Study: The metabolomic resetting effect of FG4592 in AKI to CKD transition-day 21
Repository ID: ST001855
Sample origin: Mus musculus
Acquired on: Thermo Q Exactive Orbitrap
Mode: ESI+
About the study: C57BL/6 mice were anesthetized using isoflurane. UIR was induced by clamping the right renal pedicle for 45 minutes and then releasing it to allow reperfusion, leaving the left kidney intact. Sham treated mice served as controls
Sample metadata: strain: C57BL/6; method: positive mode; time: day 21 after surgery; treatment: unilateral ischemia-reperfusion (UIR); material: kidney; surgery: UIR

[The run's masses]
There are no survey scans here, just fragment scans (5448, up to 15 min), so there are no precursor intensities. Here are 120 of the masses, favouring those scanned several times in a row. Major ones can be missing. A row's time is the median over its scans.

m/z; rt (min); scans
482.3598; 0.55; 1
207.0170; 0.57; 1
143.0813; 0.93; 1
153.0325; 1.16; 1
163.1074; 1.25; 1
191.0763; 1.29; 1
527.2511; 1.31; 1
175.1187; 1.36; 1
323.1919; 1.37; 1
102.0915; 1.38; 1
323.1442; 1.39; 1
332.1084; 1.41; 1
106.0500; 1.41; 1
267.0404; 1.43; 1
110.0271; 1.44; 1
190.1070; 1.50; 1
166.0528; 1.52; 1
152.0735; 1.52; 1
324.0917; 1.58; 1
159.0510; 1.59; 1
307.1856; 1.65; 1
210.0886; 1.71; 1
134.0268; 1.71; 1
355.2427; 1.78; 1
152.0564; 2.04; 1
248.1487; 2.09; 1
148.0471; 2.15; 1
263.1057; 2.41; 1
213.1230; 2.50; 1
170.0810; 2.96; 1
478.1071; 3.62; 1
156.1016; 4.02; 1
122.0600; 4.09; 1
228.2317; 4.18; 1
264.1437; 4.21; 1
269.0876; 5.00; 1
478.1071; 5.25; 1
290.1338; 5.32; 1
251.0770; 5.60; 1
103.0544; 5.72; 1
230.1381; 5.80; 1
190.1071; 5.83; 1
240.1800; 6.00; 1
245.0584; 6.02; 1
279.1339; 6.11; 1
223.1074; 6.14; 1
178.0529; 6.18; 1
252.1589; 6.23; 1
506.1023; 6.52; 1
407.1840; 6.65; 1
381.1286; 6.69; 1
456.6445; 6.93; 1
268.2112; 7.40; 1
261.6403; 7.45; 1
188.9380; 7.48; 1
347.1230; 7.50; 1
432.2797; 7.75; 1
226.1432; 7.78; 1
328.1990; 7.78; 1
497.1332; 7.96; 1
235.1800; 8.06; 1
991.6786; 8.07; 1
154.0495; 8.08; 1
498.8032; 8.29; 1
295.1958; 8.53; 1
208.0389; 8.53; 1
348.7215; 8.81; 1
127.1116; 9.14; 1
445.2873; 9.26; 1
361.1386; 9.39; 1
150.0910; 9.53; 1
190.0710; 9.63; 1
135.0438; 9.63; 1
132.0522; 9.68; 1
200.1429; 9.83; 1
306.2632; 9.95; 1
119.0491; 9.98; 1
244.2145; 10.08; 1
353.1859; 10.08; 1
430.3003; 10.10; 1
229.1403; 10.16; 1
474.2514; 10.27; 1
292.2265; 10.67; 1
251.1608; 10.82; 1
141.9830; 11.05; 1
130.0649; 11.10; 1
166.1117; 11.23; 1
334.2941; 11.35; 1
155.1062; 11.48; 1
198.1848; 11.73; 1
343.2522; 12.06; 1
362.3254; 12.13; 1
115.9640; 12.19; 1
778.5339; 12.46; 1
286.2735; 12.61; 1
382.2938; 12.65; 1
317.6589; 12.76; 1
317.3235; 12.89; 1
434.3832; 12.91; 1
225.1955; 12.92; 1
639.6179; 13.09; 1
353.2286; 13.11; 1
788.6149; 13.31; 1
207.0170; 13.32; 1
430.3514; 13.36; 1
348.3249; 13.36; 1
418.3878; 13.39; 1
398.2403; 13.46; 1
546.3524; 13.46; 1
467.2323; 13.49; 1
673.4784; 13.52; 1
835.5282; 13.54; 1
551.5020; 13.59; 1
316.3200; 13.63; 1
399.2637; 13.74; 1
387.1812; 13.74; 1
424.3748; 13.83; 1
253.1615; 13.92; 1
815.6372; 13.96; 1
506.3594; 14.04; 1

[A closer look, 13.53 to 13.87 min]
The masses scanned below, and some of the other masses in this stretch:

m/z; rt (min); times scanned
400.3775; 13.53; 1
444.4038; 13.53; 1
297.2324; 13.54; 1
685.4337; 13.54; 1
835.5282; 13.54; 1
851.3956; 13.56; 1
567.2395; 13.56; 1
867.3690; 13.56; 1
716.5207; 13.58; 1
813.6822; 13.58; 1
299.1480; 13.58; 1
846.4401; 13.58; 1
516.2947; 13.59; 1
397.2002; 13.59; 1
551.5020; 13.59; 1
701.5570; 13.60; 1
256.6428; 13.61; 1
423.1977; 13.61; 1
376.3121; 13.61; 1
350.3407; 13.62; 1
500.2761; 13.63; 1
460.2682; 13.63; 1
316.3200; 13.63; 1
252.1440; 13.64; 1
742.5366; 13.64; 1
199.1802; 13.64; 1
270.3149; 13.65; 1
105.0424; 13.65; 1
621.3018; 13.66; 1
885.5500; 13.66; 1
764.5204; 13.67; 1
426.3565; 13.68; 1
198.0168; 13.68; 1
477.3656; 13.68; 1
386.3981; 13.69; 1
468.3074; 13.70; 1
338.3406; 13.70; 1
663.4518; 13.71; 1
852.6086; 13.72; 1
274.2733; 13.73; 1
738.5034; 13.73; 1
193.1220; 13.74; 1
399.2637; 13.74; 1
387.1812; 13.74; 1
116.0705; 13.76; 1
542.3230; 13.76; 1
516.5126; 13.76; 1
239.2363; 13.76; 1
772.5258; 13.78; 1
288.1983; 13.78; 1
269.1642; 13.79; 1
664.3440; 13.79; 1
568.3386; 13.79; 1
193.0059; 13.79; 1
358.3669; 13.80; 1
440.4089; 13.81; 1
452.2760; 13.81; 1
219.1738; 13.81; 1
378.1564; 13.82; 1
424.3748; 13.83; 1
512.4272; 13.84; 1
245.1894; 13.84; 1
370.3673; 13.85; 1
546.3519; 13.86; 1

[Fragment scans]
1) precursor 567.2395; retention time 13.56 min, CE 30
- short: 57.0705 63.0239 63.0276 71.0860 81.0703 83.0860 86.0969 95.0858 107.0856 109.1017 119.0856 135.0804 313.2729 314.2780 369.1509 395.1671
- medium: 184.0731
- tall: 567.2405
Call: Low-mass fragments fit 135.0804 C9H11O+, 119.0856 C9H11+, 109.1017 C8H13+, 107.0856 C8H11+, 95.0858 C7H11+, 86.0969 C5H12N+, 83.0860 C6H11+, 81.0703 C6H9+, 71.0860 C5H11+.

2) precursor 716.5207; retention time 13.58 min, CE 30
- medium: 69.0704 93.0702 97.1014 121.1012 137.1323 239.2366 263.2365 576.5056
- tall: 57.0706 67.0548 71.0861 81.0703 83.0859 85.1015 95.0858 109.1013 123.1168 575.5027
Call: PE 34:2, C39H74NO8P, [M+H]+; phosphatidylethanolamine by its class-specific fragments. Only the total of carbons and double bonds is known.
Assigned peaks:
m/z 57.0706 C4H9+
m/z 67.0548 C5H7+
m/z 69.0704 C5H9+
m/z 71.0861 C5H11+
m/z 81.0703 C6H9+
m/z 83.0859 C6H11+
m/z 85.1015 C6H13+
m/z 93.0702 C7H9+
m/z 95.0858 C7H11+
m/z 97.1014 C7H13+
m/z 109.1013 C8H13+
m/z 121.1012 C9H13+
m/z 123.1168 C9H15+
m/z 137.1323 C10H17+
m/z 239.2366 C16H31O+
m/z 263.2365 C18H31O+
m/z 575.5027 C37H67O4+

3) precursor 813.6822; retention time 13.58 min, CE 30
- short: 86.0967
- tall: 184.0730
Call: Lipid: SM 42:2;O2 (C47H93N2O6P, [M+H]+). Sum composition; the individual chains are not resolved.
Assigned peaks:
m/z 86.0967 C5H12N+
m/z 184.0730 C5H15NO4P+

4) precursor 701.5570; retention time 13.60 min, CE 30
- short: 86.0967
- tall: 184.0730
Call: Fragments are those of a sphingomyelin. Mass fits SM 34:2;O2, C39H77N2O6P, as [M+H]+.
Assigned peaks:
m/z 86.0967 C5H12N+
m/z 184.0730 C5H15NO4P+

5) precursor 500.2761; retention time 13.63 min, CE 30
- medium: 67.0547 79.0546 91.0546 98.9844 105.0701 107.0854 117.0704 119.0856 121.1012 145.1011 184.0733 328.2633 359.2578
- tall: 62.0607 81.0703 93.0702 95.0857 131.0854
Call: Composition C25H43NO7P+; not identified further. Likely class: Glycerophospholipids.
Assigned peaks:
m/z 62.0607 C2H8NO+
m/z 67.0547 C5H7+
m/z 79.0546 C6H7+
m/z 81.0703 C6H9+
m/z 91.0546 C7H7+
m/z 93.0702 C7H9+
m/z 95.0857 C7H11+
m/z 98.9844 H4O4P+
m/z 105.0701 C8H9+
m/z 107.0854 C8H11+
m/z 117.0704 C9H9+
m/z 119.0856 C9H11+
m/z 121.1012 C9H13+
m/z 131.0854 C10H11+
m/z 145.1011 C11H13+
m/z 184.0733 C5H15NO4P+
m/z 328.2633 C22H34NO+
m/z 359.2578 C23H35O3+

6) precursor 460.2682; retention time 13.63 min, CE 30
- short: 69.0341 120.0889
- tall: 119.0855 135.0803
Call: The ion is best explained as C26H38NO6+.
Assigned peaks:
m/z 69.0341 C4H5O+
m/z 119.0855 C9H11+
m/z 135.0803 C9H11O+

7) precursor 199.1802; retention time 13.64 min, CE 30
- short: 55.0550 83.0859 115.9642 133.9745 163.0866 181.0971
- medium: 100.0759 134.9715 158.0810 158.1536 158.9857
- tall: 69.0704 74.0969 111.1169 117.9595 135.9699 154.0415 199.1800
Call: Tentative composition C11H23N2O+. This scan alone may not settle the call.

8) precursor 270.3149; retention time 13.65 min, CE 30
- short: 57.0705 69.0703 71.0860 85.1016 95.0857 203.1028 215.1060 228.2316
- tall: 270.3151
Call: Composition C18H40N+; not identified further. Likely class: Organonitrogen compounds.
Assigned peaks:
m/z 57.0705 C4H9+
m/z 69.0703 C5H9+
m/z 71.0860 C5H11+
m/z 85.1016 C6H13+
m/z 270.3151 C18H40N+ (precursor)

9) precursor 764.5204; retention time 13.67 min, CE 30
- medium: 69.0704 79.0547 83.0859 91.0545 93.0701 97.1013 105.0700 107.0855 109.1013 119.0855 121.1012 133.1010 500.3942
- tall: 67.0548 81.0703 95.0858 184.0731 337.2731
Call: Composition C41H76NNaO8P+; not identified further. Likely class: Glycerophospholipids. This ion alone may not settle the call.
Assigned peaks:
m/z 67.0548 C5H7+
m/z 69.0704 C5H9+
m/z 79.0547 C6H7+
m/z 81.0703 C6H9+
m/z 83.0859 C6H11+
m/z 91.0545 C7H7+
m/z 93.0701 C7H9+
m/z 95.0858 C7H11+
m/z 97.1013 C7H13+
m/z 105.0700 C8H9+
m/z 107.0855 C8H11+
m/z 109.1013 C8H13+
m/z 119.0855 C9H11+
m/z 121.1012 C9H13+
m/z 133.1010 C10H13+
m/z 337.2731 C21H37O3+

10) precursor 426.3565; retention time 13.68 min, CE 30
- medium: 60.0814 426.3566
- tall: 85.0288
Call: Composition C25H48NO4+; not identified further. Likely class: Fatty Acyls.
Assigned peaks:
m/z 60.0814 C3H10N+
m/z 85.0288 C4H5O2+
m/z 426.3566 C25H48NO4+ (precursor)

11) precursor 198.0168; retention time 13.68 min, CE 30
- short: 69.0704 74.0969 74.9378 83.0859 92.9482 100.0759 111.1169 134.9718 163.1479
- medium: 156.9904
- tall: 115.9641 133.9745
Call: No annotation.

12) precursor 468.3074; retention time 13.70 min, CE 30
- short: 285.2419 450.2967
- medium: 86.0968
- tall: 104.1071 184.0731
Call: Level 3: LPC 14:0 | C22H46NO7P | [M+H]+.
Assigned peaks:
m/z 86.0968 C5H12N+
m/z 104.1071 C5H14NO+
m/z 184.0731 C5H15NO4P+
m/z 285.2419 C17H33O3+

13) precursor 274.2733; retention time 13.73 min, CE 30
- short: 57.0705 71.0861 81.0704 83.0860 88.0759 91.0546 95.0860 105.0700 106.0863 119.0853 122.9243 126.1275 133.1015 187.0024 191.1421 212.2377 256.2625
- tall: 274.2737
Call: Composition C16H36NO2+; not identified further. Likely class: Fatty Acyls.
Assigned peaks:
m/z 57.0705 C4H9+
m/z 71.0861 C5H11+
m/z 81.0704 C6H9+
m/z 83.0860 C6H11+
m/z 95.0860 C7H11+
m/z 212.2377 C14H30N+
m/z 274.2737 C16H36NO2+ (precursor)

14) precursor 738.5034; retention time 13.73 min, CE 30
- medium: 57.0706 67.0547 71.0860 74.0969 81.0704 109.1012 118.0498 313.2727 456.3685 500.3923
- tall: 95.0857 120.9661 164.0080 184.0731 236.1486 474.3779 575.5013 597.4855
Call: Composition C39H74NNaO8P+; not identified further. This ion alone may not settle the call.
Assigned peaks:
m/z 57.0706 C4H9+
m/z 67.0547 C5H7+
m/z 71.0860 C5H11+
m/z 74.0969 C4H12N+
m/z 81.0704 C6H9+
m/z 95.0857 C7H11+
m/z 109.1012 C8H13+
m/z 118.0498 C4H8NO3+
m/z 164.0080 C2H8NNaO4P+
m/z 236.1486 C10H22NO5+
m/z 456.3685 C26H50NO5+
m/z 575.5013 C35H68NaO4+
m/z 597.4855 C37H66NaO4+

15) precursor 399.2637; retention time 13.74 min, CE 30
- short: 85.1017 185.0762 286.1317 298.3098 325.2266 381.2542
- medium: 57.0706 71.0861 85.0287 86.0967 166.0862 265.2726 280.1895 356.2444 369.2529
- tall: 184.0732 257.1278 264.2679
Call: Low-mass fragments fit 86.0967 C5H12N+, 85.1017 C6H13+, 85.0287 C4H5O2+, 71.0861 C5H11+.

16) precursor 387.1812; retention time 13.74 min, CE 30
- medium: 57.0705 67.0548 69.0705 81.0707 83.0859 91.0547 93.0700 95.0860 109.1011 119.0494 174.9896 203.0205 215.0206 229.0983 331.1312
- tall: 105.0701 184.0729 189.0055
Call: Low-mass fragments fit 109.1011 C8H13+, 105.0701 C8H9+, 95.0860 C7H11+, 93.0700 C7H9+, 91.0547 C7H7+, 83.0859 C6H11+, 69.0705 C5H9+, 67.0548 C5H7+, 57.0705 C4H9+. Often a marker: 91.0547 (benzyl or tropylium); isomers are possible.

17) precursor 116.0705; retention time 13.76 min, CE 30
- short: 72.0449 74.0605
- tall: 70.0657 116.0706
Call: C5H10NO2+; most likely C5H9NO2 as [M+H]+. No structure assigned. Likely class: Carboxylic acids and derivatives.
Possible structures for C5H9NO2 [M+H]+ (probability):
Proline, O=C(O)C1CCCN1: 0.45
something else: 0.55
Assigned peaks:
m/z 70.0657 C4H8N+
m/z 72.0449 C3H6NO+
m/z 74.0605 C3H8NO+
m/z 116.0706 C5H10NO2+ (precursor)

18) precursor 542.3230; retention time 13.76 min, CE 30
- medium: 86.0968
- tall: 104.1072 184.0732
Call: lysophosphatidylcholine; LPC 20:5; C28H48NO7P; [M+H]+.
Assigned peaks:
m/z 86.0968 C5H12N+
m/z 104.1072 C5H14NO+
m/z 184.0732 C5H15NO4P+

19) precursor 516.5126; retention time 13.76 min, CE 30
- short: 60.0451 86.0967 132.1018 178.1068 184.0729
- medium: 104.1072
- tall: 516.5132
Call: Tentative formulas, best first: C35H66NO+ 0.54. If C35H66NO+: fragments: 104.1072 C5H14NO+, 86.0967 C5H12N+, 60.0451 C2H6NO+.

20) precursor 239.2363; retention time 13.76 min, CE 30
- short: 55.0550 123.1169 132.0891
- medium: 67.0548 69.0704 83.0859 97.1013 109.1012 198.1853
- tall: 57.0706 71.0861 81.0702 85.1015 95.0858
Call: Composition C16H31O+; not identified further. Likely class: Fatty Acyls.
Assigned peaks:
m/z 55.0550 C4H7+
m/z 57.0706 C4H9+
m/z 67.0548 C5H7+
m/z 69.0704 C5H9+
m/z 71.0861 C5H11+
m/z 81.0702 C6H9+
m/z 83.0859 C6H11+
m/z 85.1015 C6H13+
m/z 95.0858 C7H11+
m/z 97.1013 C7H13+
m/z 109.1012 C8H13+
m/z 123.1169 C9H15+

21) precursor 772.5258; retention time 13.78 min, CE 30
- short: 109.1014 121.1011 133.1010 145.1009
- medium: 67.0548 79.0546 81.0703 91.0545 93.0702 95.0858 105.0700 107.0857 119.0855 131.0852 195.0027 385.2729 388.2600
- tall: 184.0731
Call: Composition C45H75NO7P+; not identified further. Likely class: Glycerophospholipids.
Assigned peaks:
m/z 67.0548 C5H7+
m/z 79.0546 C6H7+
m/z 81.0703 C6H9+
m/z 91.0545 C7H7+
m/z 93.0702 C7H9+
m/z 95.0858 C7H11+
m/z 105.0700 C8H9+
m/z 107.0857 C8H11+
m/z 109.1014 C8H13+
m/z 119.0855 C9H11+
m/z 121.1011 C9H13+
m/z 131.0852 C10H11+
m/z 133.1010 C10H13+
m/z 145.1009 C11H13+
m/z 184.0731 C5H15NO4P+
m/z 385.2729 C18H42O6P+

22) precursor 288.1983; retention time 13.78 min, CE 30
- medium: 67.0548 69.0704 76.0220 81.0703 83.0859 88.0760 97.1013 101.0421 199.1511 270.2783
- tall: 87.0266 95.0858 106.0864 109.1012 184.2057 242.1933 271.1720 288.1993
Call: Tentatively 2-undecyl-1,3-thiazolidine-4-carboxylic Acid, CCCCCCCCCCCC1NC(C(=O)O)CS1 or a related isomer (C15H29NO2S, [M+H]+).
Assigned peaks:
m/z 67.0548 C5H7+
m/z 69.0704 C5H9+
m/z 76.0220 C2H6NS+
m/z 81.0703 C6H9+
m/z 83.0859 C6H11+
m/z 87.0266 C4H7S+
m/z 88.0760 C4H10NO+
m/z 95.0858 C7H11+
m/z 97.1013 C7H13+
m/z 101.0421 C5H9S+
m/z 106.0864 C4H12NO2+
m/z 109.1012 C8H13+
m/z 184.2057 C12H26N+
m/z 199.1511 C12H23S+
m/z 242.1933 C14H28NS+
m/z 288.1993 C15H30NO2S+ (precursor)

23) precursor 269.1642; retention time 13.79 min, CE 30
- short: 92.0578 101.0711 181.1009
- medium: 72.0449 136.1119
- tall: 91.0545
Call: C17H21N2O+; most likely C17H20N2O as [M+H]+. No structure assigned.
Possible structures for C17H20N2O [M+H]+ (probability):
1,1-dibenzyl-3,3-dimethylurea, CN(C)C(=O)N(Cc1ccccc1)Cc1ccccc1: 0.48
something else: 0.52
Assigned peaks:
m/z 72.0449 C3H6NO+
m/z 91.0545 C7H7+
m/z 101.0711 C4H9N2O+
m/z 136.1119 C9H14N+
m/z 181.1009 C14H13+

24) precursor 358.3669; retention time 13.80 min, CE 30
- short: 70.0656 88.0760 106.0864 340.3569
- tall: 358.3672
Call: Composition C22H48NO2+; not identified further.
Assigned peaks:
m/z 340.3569 C22H46NO+
m/z 358.3672 C22H48NO2+ (precursor)

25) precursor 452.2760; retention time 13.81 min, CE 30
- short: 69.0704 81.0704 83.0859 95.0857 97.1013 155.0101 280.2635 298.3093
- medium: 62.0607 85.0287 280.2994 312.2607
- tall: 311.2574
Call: LPE 16:1, C21H42NO7P, [M+H]+; lysophosphatidylethanolamine by its class-specific fragments.
Assigned peaks:
m/z 62.0607 C2H8NO+
m/z 69.0704 C5H9+
m/z 81.0704 C6H9+
m/z 83.0859 C6H11+
m/z 85.0287 C4H5O2+
m/z 95.0857 C7H11+
m/z 97.1013 C7H13+
m/z 155.0101 C3H8O5P+
m/z 280.2635 C18H34NO+
m/z 280.2994 C19H38N+

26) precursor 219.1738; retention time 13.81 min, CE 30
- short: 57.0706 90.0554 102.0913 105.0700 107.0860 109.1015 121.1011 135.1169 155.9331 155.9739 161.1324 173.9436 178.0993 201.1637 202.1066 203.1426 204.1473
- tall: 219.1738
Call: Composition C15H23O+; not identified further.
Possible structures for C15H22O [M+H]+ (probability):
beta-Sinensal, C=CC(=C)CCC=C(C)CCC=C(C)C=O: 0.19
something else: 0.81
Assigned peaks:
m/z 57.0706 C4H9+
m/z 105.0700 C8H9+
m/z 107.0860 C8H11+
m/z 109.1015 C8H13+
m/z 121.1011 C9H13+
m/z 135.1169 C10H15+
m/z 161.1324 C12H17+
m/z 201.1637 C15H21+
m/z 203.1426 C14H19O+
m/z 219.1738 C15H23O+ (precursor)

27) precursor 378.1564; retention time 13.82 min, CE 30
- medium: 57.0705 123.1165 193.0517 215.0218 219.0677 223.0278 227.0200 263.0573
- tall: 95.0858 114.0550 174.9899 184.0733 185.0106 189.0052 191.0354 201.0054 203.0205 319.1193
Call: Low-mass fragments fit 123.1165 C9H15+, 114.0550 C5H8NO2+, 95.0858 C7H11+.

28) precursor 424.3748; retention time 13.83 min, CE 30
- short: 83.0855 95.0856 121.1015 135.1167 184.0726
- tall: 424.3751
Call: Low-mass fragments fit 135.1167 C10H15+, 121.1015 C9H13+, 95.0856 C7H11+, 83.0855 C6H11+.

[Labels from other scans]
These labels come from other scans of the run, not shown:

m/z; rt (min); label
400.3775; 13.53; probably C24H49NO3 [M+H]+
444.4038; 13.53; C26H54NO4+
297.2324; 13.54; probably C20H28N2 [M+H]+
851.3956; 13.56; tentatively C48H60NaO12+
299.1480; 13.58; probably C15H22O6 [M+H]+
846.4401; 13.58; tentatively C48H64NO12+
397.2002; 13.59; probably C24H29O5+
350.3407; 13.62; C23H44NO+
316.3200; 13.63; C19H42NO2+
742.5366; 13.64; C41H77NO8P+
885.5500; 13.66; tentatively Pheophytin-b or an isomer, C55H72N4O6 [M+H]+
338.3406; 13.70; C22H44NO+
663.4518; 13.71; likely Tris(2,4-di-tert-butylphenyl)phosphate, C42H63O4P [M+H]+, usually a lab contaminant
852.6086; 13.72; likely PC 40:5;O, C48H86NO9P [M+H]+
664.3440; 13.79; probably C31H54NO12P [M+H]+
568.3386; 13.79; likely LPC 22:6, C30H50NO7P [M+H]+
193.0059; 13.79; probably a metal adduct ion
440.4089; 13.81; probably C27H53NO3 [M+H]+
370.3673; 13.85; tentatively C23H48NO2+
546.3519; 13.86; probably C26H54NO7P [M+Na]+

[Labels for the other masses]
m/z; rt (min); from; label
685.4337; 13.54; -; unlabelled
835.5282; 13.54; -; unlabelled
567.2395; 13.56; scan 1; unlabelled
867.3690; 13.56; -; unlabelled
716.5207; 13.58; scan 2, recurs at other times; PE 34:2, C39H74NO8P [M+H]+ (perhaps background, or a peak's tail)
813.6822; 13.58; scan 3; SM 42:2;O2, C47H93N2O6P [M+H]+
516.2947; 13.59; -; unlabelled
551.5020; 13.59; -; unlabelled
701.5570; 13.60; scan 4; SM 34:2;O2, C39H77N2O6P [M+H]+
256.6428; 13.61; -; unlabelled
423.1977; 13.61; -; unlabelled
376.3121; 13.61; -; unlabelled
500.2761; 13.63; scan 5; C25H43NO7P+
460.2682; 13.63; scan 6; C26H38NO6+
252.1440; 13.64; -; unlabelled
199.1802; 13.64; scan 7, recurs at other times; tentatively C11H23N2O+ (perhaps background, or a peak's tail)
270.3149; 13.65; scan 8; C18H40N+
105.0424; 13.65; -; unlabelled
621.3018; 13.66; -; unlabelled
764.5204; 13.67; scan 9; probably C41H76NNaO8P+
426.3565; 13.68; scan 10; C25H48NO4+
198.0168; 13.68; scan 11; unlabelled
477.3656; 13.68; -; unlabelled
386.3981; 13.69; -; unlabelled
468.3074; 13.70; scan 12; LPC 14:0, C22H46NO7P [M+H]+
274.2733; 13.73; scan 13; C16H36NO2+
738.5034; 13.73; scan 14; probably C39H74NNaO8P+
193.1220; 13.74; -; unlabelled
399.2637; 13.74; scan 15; unlabelled
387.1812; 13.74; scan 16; unlabelled
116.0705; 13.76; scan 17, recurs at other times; probably C5H9NO2 [M+H]+ (perhaps background, or a peak's tail)
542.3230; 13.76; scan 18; LPC 20:5, C28H48NO7P [M+H]+
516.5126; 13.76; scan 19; unlabelled
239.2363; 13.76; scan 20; C16H31O+
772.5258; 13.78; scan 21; C45H75NO7P+
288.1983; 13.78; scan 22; tentatively 2-undecyl-1,3-thiazolidine-4-carboxylic Acid or an isomer, C15H29NO2S [M+H]+
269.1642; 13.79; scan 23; probably C17H20N2O [M+H]+
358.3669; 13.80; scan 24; C22H48NO2+
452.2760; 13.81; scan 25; LPE 16:1, C21H42NO7P [M+H]+
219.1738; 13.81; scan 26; C15H23O+
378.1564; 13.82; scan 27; unlabelled
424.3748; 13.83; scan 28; unlabelled
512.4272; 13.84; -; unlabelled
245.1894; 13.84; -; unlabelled